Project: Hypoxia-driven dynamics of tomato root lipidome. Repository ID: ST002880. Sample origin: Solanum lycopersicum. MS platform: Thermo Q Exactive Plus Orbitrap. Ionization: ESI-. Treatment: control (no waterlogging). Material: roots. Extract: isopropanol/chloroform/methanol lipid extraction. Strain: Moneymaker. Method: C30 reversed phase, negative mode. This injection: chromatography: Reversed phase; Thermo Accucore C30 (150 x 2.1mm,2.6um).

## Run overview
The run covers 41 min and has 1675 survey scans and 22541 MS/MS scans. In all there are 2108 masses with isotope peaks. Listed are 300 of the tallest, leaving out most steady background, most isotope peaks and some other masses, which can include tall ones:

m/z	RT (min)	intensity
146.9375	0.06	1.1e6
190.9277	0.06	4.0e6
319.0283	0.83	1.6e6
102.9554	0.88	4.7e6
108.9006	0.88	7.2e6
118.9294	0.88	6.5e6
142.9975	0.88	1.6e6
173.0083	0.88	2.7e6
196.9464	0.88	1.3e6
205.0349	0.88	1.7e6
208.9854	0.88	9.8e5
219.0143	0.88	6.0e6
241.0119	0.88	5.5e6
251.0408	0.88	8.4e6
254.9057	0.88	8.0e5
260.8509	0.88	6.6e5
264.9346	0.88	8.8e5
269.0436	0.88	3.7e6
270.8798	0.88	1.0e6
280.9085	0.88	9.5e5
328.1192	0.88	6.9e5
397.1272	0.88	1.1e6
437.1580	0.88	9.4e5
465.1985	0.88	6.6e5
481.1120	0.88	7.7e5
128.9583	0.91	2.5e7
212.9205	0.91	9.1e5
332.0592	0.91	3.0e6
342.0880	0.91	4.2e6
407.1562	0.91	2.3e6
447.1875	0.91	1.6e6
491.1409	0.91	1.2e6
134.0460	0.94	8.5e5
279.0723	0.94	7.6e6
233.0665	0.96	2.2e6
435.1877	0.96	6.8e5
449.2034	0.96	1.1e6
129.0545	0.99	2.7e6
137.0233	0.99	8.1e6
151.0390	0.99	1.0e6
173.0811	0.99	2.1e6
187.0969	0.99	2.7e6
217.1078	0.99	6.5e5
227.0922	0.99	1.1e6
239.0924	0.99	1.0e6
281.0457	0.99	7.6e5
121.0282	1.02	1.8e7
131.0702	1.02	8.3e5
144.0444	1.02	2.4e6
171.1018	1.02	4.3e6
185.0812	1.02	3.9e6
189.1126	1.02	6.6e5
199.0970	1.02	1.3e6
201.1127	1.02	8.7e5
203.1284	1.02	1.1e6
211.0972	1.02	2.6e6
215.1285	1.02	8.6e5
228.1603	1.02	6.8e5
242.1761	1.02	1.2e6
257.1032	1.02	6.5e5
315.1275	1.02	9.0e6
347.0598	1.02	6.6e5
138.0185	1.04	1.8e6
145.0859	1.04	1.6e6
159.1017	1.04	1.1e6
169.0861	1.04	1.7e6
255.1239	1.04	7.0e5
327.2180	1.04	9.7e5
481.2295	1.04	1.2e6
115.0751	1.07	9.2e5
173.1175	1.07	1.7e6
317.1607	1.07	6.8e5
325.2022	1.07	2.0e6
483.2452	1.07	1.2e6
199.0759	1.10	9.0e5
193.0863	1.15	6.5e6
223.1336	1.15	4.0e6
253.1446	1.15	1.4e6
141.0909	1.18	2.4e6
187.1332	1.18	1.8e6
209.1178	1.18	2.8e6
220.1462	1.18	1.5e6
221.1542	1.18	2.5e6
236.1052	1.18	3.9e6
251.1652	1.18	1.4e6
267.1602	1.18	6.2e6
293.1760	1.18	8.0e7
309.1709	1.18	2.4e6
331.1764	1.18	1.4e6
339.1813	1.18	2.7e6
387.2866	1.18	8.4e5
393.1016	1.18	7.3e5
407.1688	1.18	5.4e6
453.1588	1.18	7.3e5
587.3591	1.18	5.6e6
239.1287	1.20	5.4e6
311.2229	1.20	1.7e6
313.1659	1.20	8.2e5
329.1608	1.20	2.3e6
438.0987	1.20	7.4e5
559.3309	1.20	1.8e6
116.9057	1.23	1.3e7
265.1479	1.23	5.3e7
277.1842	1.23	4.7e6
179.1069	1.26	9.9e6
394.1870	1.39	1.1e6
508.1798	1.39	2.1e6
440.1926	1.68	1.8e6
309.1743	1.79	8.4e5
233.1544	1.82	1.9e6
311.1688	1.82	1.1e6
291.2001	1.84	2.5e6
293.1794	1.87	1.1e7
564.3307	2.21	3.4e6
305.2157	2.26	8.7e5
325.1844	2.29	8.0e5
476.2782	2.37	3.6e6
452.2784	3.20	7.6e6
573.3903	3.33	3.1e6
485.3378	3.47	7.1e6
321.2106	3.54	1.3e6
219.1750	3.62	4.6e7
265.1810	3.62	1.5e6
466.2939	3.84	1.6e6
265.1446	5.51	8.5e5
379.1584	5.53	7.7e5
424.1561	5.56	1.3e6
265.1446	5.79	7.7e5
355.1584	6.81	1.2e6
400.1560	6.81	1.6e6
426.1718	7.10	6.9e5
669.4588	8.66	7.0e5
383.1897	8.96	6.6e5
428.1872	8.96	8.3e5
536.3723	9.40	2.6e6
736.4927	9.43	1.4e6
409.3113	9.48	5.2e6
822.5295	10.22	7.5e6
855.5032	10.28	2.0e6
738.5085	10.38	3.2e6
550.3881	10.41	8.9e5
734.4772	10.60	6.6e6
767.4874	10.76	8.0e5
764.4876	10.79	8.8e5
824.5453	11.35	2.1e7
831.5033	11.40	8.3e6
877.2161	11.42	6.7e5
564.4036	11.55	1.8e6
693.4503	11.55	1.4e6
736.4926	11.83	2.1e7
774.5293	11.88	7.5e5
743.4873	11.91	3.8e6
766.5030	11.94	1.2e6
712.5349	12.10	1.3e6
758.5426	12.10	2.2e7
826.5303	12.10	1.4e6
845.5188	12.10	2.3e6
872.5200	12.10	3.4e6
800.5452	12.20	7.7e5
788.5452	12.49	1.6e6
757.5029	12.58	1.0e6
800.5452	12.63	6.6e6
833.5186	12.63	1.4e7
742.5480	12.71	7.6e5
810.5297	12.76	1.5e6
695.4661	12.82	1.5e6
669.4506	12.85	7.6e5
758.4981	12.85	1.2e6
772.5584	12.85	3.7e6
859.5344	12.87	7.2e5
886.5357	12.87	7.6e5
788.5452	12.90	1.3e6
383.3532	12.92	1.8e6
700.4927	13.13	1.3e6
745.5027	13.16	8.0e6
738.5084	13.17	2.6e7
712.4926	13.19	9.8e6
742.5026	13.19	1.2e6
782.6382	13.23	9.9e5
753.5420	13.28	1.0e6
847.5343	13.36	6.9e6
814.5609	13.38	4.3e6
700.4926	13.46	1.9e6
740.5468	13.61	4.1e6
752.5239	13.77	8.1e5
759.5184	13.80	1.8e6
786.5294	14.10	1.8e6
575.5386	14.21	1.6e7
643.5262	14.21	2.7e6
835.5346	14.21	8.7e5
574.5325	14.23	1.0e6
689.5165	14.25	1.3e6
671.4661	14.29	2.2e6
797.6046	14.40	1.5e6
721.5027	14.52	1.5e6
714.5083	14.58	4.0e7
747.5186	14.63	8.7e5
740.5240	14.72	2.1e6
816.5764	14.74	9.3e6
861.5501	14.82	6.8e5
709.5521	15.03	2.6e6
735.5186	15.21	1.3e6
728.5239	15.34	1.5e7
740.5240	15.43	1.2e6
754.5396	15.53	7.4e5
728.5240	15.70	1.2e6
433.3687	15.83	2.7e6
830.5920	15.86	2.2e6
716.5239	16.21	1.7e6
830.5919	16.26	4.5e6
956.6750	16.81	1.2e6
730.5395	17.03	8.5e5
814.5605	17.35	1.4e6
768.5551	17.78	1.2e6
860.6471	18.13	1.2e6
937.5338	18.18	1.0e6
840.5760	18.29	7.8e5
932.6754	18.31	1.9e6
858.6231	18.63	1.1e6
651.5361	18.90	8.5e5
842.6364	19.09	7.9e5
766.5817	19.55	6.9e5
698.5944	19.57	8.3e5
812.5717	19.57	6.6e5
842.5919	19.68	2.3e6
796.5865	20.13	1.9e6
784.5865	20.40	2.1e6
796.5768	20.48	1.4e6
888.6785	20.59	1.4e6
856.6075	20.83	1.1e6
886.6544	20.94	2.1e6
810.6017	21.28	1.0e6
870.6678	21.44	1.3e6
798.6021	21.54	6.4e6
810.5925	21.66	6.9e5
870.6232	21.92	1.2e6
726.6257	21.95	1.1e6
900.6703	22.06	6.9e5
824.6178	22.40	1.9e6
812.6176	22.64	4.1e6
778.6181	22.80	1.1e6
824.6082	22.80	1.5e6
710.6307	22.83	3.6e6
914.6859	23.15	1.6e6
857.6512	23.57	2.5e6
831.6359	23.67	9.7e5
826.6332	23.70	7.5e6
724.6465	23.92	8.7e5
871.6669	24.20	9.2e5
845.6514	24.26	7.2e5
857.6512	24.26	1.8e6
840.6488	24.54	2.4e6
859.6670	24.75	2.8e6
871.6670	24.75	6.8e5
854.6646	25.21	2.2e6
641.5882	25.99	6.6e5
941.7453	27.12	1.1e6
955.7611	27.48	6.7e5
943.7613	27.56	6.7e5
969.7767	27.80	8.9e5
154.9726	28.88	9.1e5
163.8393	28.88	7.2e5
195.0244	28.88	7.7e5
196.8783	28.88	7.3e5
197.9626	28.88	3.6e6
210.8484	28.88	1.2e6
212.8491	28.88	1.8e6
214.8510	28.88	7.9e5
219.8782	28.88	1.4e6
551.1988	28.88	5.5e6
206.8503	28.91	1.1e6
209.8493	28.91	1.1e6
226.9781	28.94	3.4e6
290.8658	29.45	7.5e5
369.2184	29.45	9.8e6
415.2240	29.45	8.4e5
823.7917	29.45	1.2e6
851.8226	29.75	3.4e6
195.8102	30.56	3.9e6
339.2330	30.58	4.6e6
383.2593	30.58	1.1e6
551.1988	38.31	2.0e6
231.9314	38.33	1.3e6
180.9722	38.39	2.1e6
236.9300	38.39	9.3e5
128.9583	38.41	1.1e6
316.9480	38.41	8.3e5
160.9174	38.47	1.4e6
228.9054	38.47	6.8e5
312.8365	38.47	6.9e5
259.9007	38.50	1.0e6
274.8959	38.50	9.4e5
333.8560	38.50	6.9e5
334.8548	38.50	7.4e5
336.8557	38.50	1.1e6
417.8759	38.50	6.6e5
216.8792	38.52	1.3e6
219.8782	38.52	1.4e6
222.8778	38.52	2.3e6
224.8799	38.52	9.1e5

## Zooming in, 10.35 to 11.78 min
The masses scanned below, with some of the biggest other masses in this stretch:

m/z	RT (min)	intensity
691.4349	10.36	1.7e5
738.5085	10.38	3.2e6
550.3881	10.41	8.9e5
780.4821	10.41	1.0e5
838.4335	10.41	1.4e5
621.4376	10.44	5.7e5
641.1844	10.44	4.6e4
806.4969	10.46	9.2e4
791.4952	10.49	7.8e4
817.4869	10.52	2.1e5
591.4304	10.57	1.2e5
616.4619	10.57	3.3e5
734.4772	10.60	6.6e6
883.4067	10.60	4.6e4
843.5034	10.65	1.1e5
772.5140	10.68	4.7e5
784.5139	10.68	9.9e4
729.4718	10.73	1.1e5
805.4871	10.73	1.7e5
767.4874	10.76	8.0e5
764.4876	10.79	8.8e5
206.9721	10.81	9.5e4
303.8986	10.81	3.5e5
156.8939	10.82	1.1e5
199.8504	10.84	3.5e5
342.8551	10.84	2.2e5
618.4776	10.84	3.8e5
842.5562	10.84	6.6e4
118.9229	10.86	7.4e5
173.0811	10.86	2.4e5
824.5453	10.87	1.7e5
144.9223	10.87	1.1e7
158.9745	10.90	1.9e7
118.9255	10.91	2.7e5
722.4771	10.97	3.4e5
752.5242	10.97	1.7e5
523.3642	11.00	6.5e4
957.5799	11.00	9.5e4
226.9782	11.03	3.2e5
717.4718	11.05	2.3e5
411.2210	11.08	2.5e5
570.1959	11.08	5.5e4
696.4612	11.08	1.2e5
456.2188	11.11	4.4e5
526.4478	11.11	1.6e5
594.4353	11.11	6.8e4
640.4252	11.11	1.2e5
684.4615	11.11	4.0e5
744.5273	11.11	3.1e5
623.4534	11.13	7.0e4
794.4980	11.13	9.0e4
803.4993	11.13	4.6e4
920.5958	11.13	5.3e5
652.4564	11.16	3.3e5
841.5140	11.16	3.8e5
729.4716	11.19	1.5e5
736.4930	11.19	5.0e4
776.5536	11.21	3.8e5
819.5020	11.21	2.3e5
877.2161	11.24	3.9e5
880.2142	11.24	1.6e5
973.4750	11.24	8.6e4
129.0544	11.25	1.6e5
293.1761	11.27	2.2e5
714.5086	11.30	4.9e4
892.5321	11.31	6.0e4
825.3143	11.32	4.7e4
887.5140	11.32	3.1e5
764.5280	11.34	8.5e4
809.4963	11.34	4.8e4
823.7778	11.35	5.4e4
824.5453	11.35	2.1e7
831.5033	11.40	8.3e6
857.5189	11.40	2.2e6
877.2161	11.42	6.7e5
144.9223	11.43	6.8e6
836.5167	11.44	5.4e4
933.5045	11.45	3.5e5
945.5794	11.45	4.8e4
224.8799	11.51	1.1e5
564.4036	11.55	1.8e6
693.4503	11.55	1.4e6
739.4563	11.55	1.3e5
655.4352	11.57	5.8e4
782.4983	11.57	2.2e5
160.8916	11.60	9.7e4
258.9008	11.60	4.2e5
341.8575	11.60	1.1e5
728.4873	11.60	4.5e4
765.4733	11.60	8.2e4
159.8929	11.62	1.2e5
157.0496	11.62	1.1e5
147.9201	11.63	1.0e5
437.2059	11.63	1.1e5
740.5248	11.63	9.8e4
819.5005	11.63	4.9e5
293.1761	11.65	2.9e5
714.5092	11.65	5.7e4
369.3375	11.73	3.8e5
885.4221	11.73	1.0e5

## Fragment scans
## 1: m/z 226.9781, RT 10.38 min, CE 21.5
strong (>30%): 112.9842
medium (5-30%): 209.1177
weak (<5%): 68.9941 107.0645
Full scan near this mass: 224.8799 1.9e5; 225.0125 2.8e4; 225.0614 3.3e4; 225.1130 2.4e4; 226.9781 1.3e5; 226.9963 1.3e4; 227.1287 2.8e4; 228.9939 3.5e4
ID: Likely inorganic or metal-containing ion. This scan alone may not settle the call. (p = 0.78)

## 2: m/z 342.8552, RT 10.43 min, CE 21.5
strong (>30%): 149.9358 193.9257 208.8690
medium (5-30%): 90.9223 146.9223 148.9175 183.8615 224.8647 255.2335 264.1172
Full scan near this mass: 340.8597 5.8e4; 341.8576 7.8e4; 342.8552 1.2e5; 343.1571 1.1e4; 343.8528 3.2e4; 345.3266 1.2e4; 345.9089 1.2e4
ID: Likely inorganic or metal-containing ion. (p = 0.65)

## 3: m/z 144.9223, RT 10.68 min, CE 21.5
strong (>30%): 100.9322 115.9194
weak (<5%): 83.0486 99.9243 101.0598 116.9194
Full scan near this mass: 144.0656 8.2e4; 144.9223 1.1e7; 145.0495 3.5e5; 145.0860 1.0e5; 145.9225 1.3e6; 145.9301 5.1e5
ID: Likely inorganic or metal-containing ion. (p = 0.80)

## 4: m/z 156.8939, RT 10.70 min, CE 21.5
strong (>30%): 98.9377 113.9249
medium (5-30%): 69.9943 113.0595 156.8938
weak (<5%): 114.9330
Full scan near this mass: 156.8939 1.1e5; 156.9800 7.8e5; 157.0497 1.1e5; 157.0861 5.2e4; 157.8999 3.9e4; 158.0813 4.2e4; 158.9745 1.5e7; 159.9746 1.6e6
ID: Likely inorganic or metal-containing ion. (p = 0.80) The spectrum may be mixed.

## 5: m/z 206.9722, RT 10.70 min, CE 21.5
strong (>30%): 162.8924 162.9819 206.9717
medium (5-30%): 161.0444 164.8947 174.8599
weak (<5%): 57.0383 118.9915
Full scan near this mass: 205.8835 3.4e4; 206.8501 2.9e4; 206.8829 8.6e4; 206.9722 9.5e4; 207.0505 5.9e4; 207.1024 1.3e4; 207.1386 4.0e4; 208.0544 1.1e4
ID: Likely inorganic or metal-containing ion. (p = 0.80) The spectrum may be mixed.

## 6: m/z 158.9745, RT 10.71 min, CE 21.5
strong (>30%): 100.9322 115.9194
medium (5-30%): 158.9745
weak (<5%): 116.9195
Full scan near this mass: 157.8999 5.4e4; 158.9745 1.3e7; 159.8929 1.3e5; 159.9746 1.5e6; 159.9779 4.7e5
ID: Likely inorganic or metal-containing ion. (p = 0.80)

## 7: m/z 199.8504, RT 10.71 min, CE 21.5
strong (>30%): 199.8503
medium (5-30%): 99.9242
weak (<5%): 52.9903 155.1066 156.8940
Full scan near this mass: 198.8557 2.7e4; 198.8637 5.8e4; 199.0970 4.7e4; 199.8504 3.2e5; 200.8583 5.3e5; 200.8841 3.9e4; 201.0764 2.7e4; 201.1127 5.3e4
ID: Likely inorganic or metal-containing ion. (p = 0.80)

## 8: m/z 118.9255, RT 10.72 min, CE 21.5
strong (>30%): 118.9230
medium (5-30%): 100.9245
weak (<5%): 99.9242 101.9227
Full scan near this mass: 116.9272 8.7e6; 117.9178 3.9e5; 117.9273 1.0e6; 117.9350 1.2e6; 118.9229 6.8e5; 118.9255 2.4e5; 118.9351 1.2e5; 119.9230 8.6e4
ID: Likely inorganic or metal-containing ion. (p = 0.80)

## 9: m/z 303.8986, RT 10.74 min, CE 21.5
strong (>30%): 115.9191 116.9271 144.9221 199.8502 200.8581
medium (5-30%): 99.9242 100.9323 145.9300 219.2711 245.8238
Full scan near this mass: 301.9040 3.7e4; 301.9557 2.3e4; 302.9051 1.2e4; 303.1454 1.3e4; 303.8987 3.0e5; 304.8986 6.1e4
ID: Likely inorganic or metal-containing ion. (p = 0.80)

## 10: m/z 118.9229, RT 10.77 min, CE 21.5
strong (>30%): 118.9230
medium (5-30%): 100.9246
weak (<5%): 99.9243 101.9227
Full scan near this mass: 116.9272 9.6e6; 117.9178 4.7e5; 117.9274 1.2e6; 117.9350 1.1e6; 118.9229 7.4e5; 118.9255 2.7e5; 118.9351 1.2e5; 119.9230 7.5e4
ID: Likely inorganic or metal-containing ion. (p = 0.80)

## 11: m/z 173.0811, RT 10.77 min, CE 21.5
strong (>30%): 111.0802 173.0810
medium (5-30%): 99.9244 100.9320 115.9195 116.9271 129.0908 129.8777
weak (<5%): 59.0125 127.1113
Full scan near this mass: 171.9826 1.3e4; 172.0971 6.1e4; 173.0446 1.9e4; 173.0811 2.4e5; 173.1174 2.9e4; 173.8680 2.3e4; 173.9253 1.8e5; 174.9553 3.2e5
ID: Likely inorganic or metal-containing ion. This scan alone may not settle the call. (p = 0.78)

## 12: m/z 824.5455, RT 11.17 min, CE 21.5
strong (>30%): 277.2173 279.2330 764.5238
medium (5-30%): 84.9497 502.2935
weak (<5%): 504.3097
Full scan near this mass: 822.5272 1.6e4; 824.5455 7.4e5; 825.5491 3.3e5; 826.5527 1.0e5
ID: [M+HCOO]- of PC 18:2_18:3, C44H78NO8P (rule-based lipid annotation).
Peaks:
- 764.5238 C43H75NO8P-
- 502.2935 C25H45NO7P-
- 279.2330 C18H31O2-
- 277.2173 C18H29O2-

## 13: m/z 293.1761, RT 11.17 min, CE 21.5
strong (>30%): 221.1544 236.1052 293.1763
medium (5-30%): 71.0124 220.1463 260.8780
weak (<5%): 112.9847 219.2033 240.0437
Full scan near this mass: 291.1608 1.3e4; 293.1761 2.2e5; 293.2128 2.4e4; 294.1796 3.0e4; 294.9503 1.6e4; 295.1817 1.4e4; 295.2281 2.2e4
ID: C17H25O4-; most likely C17H26O4 as [M-H]-. No structure assigned. (p = 0.99).
Peaks:
- 293.1763 C17H25O4- (precursor)
- 236.1052 C13H16O4-•
- 221.1544 C14H21O2-
Ranked candidates for C17H26O4 [M-H]-:
- CC(C)(C)C1=CC(O)(CCC(=O)O)C=C(C(C)(C)C)C1=O (37%)
- CCOC(=O)C1=CC(O)(C(C)(C)C)C(=O)C(C(C)(C)C)=C1 (4%)
- (3,5-ditert-butyl-4-hydroxyphenyl) 3-hydroxypropanoate, CC(C)(C)c1cc(OC(=O)CCO)cc(C(C)(C)C)c1O (4%)
- something else (55%)

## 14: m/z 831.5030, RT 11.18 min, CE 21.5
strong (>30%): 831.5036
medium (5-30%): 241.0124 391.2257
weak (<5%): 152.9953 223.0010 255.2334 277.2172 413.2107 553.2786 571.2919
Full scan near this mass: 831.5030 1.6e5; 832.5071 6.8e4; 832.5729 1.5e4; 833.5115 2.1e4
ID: The fragments point to phosphatidylinositol: PI 16:0_18:3, C43H77O13P, [M-H]-.
Peaks:
- 831.5036 C43H76O13P- (precursor)
- 553.2786 C25H46O11P-
- 413.2107 C21H34O6P-
- 391.2257 C19H36O6P-
- 277.2172 C18H29O2-
- 255.2334 C16H31O2-
- 241.0124 C6H10O8P-
- 223.0010 C6H8O7P-
- 152.9953 C3H6O5P-

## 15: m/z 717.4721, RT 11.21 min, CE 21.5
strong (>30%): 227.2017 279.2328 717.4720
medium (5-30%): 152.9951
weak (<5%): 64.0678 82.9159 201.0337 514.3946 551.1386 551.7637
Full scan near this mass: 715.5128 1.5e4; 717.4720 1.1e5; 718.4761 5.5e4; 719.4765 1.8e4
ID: Lipid: PG 14:0_18:2 (C38H71O10P, [M-H]-).
Peaks:
- 717.4720 C38H70O10P- (precursor)
- 279.2328 C18H31O2-
- 227.2017 C14H27O2-
- 152.9951 C3H6O5P-

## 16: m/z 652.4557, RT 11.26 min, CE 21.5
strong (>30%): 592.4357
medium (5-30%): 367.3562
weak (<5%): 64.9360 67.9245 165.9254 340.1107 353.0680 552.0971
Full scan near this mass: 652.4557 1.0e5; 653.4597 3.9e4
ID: Lipid: LPC 24:0 (C32H66NO7P, [M+HCOO]-).
Peaks:
- 592.4357 C31H63NO7P-

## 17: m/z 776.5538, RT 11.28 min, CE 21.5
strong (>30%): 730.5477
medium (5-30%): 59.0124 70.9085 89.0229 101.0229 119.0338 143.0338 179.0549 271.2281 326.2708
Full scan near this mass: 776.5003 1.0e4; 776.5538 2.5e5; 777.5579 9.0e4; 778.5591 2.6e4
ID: Composition C41H78NO12-; not identified further. (p = 0.99).
Peaks:
- 730.5477 C40H76NO10-
- 326.2708 C19H36NO3-
- 271.2281 C16H31O3-

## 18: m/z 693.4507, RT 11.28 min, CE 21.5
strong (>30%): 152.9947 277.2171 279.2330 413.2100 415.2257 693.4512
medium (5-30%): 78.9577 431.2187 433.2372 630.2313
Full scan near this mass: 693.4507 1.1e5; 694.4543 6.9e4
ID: Fragments are those of a phosphatidic acid. Mass fits PA 18:2_18:3, C39H67O8P, as [M-H]-.
Peaks:
- 693.4512 C39H66O8P- (precursor)
- 415.2257 C21H36O6P-
- 413.2100 C21H34O6P-
- 279.2330 C18H31O2-
- 277.2171 C18H29O2-

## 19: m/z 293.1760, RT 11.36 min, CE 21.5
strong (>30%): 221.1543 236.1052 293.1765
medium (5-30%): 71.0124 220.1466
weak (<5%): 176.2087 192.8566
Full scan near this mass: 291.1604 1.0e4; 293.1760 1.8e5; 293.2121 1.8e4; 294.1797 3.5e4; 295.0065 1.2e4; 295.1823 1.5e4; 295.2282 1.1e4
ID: C17H25O4-; most likely C17H26O4 as [M-H]-. No structure assigned. (p = 0.99).
Peaks:
- 293.1765 C17H25O4- (precursor)
- 236.1052 C13H16O4-•
- 221.1543 C14H21O2-
- 220.1466 C14H20O2-•
Ranked candidates for C17H26O4 [M-H]-:
- CC(C)(C)C1=CC(O)(CCC(=O)O)C=C(C(C)(C)C)C1=O (37%)
- CCOC(=O)C1=CC(O)(C(C)(C)C)C(=O)C(C(C)(C)C)=C1 (4%)
- (3,5-ditert-butyl-4-hydroxyphenyl) 3-hydroxypropanoate, CC(C)(C)c1cc(OC(=O)CCO)cc(C(C)(C)C)c1O (4%)
- something else (55%)

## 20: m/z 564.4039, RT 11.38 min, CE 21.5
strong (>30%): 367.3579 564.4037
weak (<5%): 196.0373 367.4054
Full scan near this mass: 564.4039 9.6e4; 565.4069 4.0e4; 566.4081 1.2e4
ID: Level 3: LPE 24:0 | C29H60NO7P | [M-H]-.
Peaks:
- 564.4037 C29H59NO7P- (precursor)
- 367.3579 C24H47O2-
- 196.0373 C5H11NO5P-

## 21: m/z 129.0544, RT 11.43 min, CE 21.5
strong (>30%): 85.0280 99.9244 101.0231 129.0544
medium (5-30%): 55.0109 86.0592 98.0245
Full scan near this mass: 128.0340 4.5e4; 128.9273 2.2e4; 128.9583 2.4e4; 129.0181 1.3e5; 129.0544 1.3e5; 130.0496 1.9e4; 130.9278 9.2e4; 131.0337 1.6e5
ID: Losses from the precursor: C2H4 to 101.0231. The spectrum may be mixed.

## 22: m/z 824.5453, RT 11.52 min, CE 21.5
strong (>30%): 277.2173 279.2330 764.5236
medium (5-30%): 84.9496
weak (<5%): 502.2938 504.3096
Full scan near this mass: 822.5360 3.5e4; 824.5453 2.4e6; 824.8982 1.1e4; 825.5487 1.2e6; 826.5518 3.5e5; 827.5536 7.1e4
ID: The fragments point to phosphatidylcholine: PC 18:2_18:3, C44H78NO8P, [M+HCOO]-.
Peaks:
- 764.5236 C43H75NO8P-
- 504.3096 C25H47NO7P-
- 279.2330 C18H31O2-
- 277.2173 C18H29O2-

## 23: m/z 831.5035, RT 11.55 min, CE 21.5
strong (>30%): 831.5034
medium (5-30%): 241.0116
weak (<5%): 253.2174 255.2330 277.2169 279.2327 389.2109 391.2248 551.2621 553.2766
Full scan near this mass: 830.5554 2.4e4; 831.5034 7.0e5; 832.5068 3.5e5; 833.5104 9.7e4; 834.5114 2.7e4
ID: Fragments are those of a phosphatidylinositol. Mass fits PI 34:3, C43H77O13P, as [M-H]-.
Peaks:
- 831.5034 C43H76O13P- (precursor)
- 553.2766 C25H46O11P-
- 551.2621 C25H44O11P-
- 391.2248 C19H36O6P-
- 389.2109 C19H34O6P-
- 279.2327 C18H31O2-
- 277.2169 C18H29O2-
- 255.2330 C16H31O2-
- 253.2174 C16H29O2-
- 241.0116 C6H10O8P-

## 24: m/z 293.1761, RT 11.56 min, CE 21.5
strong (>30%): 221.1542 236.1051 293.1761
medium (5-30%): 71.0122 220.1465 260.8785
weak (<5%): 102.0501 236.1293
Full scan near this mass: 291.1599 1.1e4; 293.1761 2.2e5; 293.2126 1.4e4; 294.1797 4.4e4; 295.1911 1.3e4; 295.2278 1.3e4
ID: C17H25O4-; most likely C17H26O4 as [M-H]-. No structure assigned. (p = 0.99).
Peaks:
- 293.1761 C17H25O4- (precursor)
- 236.1051 C13H16O4-•
- 221.1542 C14H21O2-
Ranked candidates for C17H26O4 [M-H]-:
- CC(C)(C)C1=CC(O)(CCC(=O)O)C=C(C(C)(C)C)C1=O (37%)
- CCOC(=O)C1=CC(O)(C(C)(C)C)C(=O)C(C(C)(C)C)=C1 (4%)
- (3,5-ditert-butyl-4-hydroxyphenyl) 3-hydroxypropanoate, CC(C)(C)c1cc(OC(=O)CCO)cc(C(C)(C)C)c1O (4%)
- something else (55%)

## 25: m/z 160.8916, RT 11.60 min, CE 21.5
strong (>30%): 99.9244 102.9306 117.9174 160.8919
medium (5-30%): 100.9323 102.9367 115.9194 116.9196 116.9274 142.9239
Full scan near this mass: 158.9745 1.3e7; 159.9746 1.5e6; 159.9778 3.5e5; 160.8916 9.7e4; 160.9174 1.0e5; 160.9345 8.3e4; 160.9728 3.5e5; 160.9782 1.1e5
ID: Likely inorganic or metal-containing ion. (p = 0.80) The spectrum may be mixed.

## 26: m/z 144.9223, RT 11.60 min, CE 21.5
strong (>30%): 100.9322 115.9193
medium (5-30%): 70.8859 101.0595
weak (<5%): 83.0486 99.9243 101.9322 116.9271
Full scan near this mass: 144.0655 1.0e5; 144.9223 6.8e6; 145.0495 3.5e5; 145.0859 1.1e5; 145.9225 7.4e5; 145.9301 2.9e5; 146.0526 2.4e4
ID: Likely inorganic or metal-containing ion. (p = 0.80)

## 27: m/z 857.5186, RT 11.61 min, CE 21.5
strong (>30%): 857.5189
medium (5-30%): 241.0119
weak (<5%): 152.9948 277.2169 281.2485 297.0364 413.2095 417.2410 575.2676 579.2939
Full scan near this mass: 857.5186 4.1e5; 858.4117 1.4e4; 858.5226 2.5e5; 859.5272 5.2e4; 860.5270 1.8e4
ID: Fragments are those of a phosphatidylinositol. Mass fits PI 18:1_18:3, C45H79O13P, as [M-H]-.
Peaks:
- 857.5189 C45H78O13P- (precursor)
- 579.2939 C27H48O11P-
- 417.2410 C21H38O6P-
- 413.2095 C21H34O6P-
- 281.2485 C18H33O2-
- 277.2169 C18H29O2-
- 241.0119 C6H10O8P-
- 152.9948 C3H6O5P-

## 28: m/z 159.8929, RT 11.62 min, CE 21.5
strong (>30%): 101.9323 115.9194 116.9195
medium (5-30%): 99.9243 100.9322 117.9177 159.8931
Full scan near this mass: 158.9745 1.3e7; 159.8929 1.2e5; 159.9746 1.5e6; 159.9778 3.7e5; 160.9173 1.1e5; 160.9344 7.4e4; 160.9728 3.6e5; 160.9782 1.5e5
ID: Likely inorganic or metal-containing ion. (p = 0.80) The spectrum may be mixed.

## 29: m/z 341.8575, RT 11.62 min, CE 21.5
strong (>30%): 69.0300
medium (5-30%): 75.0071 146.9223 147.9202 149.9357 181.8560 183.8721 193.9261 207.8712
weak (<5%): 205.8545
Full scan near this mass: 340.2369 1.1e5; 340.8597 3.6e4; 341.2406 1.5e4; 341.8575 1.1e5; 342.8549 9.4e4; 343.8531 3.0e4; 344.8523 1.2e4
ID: Likely inorganic or metal-containing ion. (p = 0.80)

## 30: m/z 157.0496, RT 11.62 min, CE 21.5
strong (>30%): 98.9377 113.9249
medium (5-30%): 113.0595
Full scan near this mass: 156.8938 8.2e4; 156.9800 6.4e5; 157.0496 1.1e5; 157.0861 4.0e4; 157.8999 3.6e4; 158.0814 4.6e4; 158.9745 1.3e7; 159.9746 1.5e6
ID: Likely inorganic or metal-containing ion. (p = 0.80) The spectrum may be mixed.

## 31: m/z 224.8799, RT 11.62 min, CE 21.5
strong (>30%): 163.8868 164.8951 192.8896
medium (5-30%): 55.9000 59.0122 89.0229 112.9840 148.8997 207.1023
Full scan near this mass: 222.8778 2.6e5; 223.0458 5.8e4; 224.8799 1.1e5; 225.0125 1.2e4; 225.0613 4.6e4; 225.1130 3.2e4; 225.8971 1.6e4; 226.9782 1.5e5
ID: Likely inorganic or metal-containing ion. (p = 0.80)

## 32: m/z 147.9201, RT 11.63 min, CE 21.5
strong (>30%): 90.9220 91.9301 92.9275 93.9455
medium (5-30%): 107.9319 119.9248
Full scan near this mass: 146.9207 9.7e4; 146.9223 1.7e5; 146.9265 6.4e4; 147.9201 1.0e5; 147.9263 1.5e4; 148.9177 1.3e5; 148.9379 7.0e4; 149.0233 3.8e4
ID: Likely inorganic or metal-containing ion. (p = 0.80)

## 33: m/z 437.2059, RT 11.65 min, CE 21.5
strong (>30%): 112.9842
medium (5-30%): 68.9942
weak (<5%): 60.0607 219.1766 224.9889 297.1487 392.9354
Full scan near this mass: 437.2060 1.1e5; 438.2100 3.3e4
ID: Tentative composition C23H30N2NaO5-. This ion alone may not settle the call.

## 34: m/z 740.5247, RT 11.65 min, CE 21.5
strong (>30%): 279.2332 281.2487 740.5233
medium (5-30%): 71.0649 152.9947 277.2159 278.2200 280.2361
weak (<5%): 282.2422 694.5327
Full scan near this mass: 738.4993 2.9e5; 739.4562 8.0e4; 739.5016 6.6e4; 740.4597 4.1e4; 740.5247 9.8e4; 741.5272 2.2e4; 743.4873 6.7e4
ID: C41H75NO8P-; most likely C41H76NO8P as [M-H]-. No structure assigned. This scan alone may not settle the call. (p = 0.93).
Peaks:
- 740.5233 C41H75NO8P- (precursor)
- 281.2487 C18H33O2-
- 279.2332 C18H31O2-

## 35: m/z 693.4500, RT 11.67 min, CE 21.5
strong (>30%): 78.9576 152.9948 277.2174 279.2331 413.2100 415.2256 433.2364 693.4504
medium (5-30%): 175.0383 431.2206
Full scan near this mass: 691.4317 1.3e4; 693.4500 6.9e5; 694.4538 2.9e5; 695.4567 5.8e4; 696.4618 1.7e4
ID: PA 18:2_18:3, C39H67O8P, [M-H]-; phosphatidic acid by its class-specific fragments. Double-bond positions are not determined.
Peaks:
- 693.4504 C39H66O8P- (precursor)
- 433.2364 C21H38O7P-
- 431.2206 C21H36O7P-
- 415.2256 C21H36O6P-
- 413.2100 C21H34O6P-
- 279.2331 C18H31O2-
- 277.2174 C18H29O2-
- 175.0383 C3H12O6P-

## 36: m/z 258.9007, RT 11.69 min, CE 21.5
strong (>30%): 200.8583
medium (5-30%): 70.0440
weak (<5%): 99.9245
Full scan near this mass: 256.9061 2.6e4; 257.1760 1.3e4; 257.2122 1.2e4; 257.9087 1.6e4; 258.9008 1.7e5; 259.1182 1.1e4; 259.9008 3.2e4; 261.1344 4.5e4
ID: Likely inorganic or metal-containing ion. This scan alone may not settle the call. (p = 0.78)

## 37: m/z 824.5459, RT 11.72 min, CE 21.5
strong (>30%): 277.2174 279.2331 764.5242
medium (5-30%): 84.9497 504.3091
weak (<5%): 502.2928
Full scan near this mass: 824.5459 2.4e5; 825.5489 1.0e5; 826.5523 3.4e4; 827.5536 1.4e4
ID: [M+HCOO]- of PC 18:2_18:3, C44H78NO8P (rule-based lipid annotation).
Peaks:
- 764.5242 C43H75NO8P-
- 504.3091 C25H47NO7P-
- 279.2331 C18H31O2-
- 277.2174 C18H29O2-

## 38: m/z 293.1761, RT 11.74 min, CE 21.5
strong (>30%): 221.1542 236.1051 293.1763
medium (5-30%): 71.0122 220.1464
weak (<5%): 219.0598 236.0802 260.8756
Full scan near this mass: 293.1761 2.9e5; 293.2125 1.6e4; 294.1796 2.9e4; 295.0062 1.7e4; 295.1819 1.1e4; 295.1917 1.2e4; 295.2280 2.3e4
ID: C17H25O4-; most likely C17H26O4 as [M-H]-. No structure assigned. (p = 0.99).
Peaks:
- 293.1763 C17H25O4- (precursor)
- 236.1051 C13H16O4-•
- 221.1542 C14H21O2-
Ranked candidates for C17H26O4 [M-H]-:
- CC(C)(C)C1=CC(O)(CCC(=O)O)C=C(C(C)(C)C)C1=O (37%)
- CCOC(=O)C1=CC(O)(C(C)(C)C)C(=O)C(C(C)(C)C)=C1 (4%)
- (3,5-ditert-butyl-4-hydroxyphenyl) 3-hydroxypropanoate, CC(C)(C)c1cc(OC(=O)CCO)cc(C(C)(C)C)c1O (4%)
- something else (55%)

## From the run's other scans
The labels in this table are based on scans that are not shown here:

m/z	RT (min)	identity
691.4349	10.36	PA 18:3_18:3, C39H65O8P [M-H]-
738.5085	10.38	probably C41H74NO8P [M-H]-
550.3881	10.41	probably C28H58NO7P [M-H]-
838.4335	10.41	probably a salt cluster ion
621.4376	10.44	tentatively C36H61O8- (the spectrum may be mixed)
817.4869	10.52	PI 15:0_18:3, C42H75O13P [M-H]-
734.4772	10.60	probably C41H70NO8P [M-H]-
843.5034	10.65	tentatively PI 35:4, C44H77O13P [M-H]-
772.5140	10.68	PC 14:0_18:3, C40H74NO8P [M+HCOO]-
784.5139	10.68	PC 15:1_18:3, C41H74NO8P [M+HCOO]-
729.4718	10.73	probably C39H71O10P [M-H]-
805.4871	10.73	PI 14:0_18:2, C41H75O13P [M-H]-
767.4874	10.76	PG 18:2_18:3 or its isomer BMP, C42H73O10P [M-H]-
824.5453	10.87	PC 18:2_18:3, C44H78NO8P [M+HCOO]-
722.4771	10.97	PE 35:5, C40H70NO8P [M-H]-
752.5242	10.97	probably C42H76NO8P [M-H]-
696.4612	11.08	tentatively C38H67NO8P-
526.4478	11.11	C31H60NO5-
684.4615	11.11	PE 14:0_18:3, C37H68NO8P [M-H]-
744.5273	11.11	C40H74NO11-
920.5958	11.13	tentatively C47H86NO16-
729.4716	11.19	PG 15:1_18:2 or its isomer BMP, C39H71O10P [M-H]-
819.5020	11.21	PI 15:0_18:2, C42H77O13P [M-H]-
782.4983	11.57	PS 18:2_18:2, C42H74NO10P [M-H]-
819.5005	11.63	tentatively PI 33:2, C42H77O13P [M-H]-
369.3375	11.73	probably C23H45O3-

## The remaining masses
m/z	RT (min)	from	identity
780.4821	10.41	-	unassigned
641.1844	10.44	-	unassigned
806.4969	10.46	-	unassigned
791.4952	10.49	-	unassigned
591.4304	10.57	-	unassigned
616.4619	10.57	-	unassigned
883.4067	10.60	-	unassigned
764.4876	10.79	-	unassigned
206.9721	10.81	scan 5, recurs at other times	probably an inorganic or metal-containing ion (perhaps background, or a peak's tail)
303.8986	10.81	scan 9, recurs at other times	probably an inorganic or metal-containing ion (perhaps background, or a peak's tail)
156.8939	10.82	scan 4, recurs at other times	probably an inorganic or metal-containing ion (perhaps background, or a peak's tail)
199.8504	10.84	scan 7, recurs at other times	probably an inorganic or metal-containing ion (perhaps background, or a peak's tail)
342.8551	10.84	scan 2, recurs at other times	probably an inorganic or metal-containing ion (perhaps background, or a peak's tail)
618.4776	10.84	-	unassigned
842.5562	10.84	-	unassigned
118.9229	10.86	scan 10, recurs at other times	probably an inorganic or metal-containing ion (perhaps background, or a peak's tail)
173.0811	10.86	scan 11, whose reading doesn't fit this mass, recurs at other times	unassigned (perhaps background, or a peak's tail)
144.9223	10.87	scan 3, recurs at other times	probably an inorganic or metal-containing ion (perhaps background, or a peak's tail)
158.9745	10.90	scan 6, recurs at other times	probably an inorganic or metal-containing ion (perhaps background, or a peak's tail)
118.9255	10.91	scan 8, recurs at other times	probably an inorganic or metal-containing ion (perhaps background, or a peak's tail)
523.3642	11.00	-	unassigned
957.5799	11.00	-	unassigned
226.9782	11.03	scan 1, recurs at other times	probably an inorganic or metal-containing ion (perhaps background, or a peak's tail)
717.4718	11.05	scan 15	PG 14:0_18:2 or its isomer BMP, C38H71O10P [M-H]-
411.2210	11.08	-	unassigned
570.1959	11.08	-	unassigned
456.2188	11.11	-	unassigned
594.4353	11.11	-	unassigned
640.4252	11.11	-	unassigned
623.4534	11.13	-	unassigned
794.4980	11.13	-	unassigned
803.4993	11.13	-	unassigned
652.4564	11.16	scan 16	LPC 24:0, C32H66NO7P [M+HCOO]-
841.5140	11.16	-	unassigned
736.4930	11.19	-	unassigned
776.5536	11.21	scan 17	C41H78NO12-
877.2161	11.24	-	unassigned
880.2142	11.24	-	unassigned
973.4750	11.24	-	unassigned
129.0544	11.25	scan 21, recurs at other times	unassigned (perhaps background, or a peak's tail)
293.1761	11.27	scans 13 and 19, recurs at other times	probably C17H26O4 [M-H]- (perhaps background, or a peak's tail)
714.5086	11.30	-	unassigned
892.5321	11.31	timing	probably [M+HCOO+HCOONa]- of the molecule that gives 824.5453 (PC 18:2_18:3)
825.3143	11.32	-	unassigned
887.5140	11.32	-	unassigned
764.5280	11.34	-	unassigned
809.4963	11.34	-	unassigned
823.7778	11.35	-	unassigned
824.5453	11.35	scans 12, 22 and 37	PC 18:2_18:3, C44H78NO8P [M+HCOO]-
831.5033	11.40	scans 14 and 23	PI 16:0_18:3, C43H77O13P [M-H]-
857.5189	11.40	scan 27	PI 18:1_18:3, C45H79O13P [M-H]-
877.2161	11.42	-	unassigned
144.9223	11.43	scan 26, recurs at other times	probably an inorganic or metal-containing ion (perhaps background, or a peak's tail)
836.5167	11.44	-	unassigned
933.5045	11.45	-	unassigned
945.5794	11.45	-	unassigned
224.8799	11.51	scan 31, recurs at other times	probably an inorganic or metal-containing ion (perhaps background, or a peak's tail)
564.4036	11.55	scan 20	LPE 24:0, C29H60NO7P [M-H]-
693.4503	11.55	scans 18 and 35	PA 18:2_18:3, C39H67O8P [M-H]-
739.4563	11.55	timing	probably [M+HCOO]- of the molecule that gives 693.4503 (PA 18:2_18:3)
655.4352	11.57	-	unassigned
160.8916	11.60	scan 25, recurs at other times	probably an inorganic or metal-containing ion (perhaps background, or a peak's tail)
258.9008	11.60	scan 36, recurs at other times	probably an inorganic or metal-containing ion (perhaps background, or a peak's tail)
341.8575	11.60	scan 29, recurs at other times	probably an inorganic or metal-containing ion (perhaps background, or a peak's tail)
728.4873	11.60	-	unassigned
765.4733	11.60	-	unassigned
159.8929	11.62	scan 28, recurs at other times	probably an inorganic or metal-containing ion (perhaps background, or a peak's tail)
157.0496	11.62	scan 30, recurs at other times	probably an inorganic or metal-containing ion (perhaps background, or a peak's tail)
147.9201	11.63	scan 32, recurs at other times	probably an inorganic or metal-containing ion (perhaps background, or a peak's tail)
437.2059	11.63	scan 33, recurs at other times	tentatively C23H30N2NaO5- (perhaps background, or a peak's tail)
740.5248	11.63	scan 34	probably C41H76NO8P [M-H]-
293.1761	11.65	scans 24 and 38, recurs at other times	probably C17H26O4 [M-H]- (perhaps background, or a peak's tail)
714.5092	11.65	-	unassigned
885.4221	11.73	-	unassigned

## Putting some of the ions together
- At 11.35 min, 2 masses probably come from one molecule, PC 18:2_18:3 (C44H78NO8P): 824.5453 [M+HCOO]- and 892.5321 [M+HCOO+HCOONa]-.
- At 11.55 min, 2 masses probably come from one molecule, PA 18:2_18:3 (C39H67O8P): 693.4503 [M-H]- and 739.4563 [M+HCOO]-.